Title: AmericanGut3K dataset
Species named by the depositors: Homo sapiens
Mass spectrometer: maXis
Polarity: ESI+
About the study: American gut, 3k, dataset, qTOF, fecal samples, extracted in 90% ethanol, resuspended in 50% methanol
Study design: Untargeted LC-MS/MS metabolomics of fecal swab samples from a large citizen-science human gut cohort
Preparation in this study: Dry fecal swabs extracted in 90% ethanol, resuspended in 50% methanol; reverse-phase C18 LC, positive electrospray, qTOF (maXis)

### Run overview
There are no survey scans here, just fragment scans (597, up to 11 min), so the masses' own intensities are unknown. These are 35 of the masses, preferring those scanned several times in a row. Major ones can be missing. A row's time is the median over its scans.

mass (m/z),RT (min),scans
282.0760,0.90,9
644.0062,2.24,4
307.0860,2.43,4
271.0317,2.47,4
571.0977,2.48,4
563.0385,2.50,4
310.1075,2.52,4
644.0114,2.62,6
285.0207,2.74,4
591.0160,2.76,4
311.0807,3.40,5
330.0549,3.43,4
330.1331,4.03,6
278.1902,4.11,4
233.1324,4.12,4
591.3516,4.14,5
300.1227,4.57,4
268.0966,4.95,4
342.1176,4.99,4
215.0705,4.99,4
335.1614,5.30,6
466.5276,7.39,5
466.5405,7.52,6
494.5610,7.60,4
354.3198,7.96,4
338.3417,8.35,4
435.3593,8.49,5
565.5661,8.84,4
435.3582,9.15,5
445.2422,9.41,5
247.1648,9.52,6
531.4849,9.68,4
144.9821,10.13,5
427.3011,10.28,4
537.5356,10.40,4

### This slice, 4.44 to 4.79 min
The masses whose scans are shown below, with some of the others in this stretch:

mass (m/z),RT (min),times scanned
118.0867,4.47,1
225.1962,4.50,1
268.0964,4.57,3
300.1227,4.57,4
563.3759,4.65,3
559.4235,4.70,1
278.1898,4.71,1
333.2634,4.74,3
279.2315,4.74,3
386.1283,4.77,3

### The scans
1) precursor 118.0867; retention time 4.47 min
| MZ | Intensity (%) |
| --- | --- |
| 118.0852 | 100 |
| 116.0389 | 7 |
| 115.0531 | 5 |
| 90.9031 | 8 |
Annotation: Best ion formula, uncertain: C5H12NO2+.

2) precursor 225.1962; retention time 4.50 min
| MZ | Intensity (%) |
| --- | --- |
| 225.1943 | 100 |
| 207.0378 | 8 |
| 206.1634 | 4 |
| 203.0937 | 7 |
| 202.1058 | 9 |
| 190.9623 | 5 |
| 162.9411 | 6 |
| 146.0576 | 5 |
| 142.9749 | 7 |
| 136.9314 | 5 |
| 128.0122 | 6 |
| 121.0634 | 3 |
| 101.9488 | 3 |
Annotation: Best ion formula, uncertain: C13H25N2O+. A better scan would help confirm this.

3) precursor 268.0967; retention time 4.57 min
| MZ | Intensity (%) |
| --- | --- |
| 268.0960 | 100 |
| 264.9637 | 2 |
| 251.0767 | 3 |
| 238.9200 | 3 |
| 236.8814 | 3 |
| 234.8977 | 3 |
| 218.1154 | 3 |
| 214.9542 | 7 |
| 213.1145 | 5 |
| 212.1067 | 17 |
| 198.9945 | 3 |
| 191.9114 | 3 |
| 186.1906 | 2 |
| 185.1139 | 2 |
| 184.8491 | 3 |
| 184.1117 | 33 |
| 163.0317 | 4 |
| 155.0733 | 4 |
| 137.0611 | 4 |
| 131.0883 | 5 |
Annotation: The ion is C16H14NO3+.
Assigned peaks:
- 155.0733 = C11H9N+•
- 184.1117 = C13H14N+ loss of C3O3
- 212.1067 = C14H14NO+ loss of C2O2
- 268.0960 = C16H14NO3+ (precursor)

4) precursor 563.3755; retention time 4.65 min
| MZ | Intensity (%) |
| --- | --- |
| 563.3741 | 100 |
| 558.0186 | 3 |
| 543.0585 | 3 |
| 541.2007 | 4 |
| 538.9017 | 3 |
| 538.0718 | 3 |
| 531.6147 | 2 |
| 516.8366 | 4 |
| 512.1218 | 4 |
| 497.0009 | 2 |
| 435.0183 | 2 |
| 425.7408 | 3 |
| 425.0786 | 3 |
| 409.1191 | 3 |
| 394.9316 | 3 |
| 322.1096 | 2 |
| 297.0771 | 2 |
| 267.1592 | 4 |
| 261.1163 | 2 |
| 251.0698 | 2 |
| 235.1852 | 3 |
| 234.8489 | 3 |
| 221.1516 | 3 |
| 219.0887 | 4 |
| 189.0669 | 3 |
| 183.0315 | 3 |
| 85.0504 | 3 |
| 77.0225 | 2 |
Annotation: Best ion formula, uncertain: C27H56NaO10+. Another ion of the same compound would help confirm this.

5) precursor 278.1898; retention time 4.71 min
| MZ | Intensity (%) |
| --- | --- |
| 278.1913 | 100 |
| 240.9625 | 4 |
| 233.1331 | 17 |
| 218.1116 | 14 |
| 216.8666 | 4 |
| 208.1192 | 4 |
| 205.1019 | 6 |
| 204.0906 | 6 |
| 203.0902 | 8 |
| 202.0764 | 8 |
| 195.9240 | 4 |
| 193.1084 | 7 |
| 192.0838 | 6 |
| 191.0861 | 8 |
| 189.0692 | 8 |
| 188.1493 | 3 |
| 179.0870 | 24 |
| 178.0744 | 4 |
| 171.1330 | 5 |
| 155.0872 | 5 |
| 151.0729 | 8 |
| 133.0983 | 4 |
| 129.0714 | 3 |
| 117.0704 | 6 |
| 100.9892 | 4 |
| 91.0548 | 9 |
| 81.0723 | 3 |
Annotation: The ion is C20H24N+.

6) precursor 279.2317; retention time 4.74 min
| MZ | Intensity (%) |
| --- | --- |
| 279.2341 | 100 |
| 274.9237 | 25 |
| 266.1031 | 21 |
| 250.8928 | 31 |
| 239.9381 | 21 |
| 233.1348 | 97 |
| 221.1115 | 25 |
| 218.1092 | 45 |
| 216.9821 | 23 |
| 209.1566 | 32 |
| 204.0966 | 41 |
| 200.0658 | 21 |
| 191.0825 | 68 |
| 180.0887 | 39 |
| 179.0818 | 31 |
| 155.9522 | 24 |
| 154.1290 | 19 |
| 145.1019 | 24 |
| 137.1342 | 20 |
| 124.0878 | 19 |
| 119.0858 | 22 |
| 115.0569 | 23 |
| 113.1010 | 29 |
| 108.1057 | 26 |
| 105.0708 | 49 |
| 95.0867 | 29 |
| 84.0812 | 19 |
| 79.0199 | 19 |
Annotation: Low-mass fragments fit 119.0858 C9H11+. Formula: undetermined. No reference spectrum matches.

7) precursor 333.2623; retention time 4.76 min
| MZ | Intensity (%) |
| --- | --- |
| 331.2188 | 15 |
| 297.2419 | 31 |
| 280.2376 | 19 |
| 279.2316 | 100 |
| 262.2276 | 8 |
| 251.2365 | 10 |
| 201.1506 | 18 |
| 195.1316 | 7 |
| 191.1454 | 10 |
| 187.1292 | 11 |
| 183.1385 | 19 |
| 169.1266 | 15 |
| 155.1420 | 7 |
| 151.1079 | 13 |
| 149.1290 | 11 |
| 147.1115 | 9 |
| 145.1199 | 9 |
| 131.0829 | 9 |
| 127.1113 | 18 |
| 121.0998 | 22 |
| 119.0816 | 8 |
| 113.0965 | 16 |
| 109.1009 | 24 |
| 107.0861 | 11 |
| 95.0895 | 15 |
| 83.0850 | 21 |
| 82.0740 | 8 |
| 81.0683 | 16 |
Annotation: Likely formula C18H36O5 ([M+H]+, ion C18H37O5+). A better scan would help confirm this.
Assigned peaks:
- 83.0850 = C6H11+
- 107.0861 = C8H11+
- 109.1009 = C8H13+
- 113.0965 = C7H13O+
- 127.1113 = C8H15O+
- 155.1420 = C10H19O+
- 183.1385 = C11H19O2+
- 251.2365 = C17H31O+
- 279.2316 = C18H31O2+ loss of 3 H2O
- 297.2419 = C18H33O3+ loss of 2 H2O

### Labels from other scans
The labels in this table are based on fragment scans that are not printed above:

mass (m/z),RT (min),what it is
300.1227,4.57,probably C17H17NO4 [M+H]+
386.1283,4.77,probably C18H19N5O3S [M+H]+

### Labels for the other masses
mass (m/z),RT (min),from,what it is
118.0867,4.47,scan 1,tentatively C5H12NO2+
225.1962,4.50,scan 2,tentatively C13H25N2O+
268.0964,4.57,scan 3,C16H14NO3+
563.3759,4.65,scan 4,tentatively C27H56NaO10+
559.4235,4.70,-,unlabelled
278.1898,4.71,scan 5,probably C20H24N+
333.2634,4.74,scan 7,probably C18H36O5 [M+H]+
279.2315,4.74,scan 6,unlabelled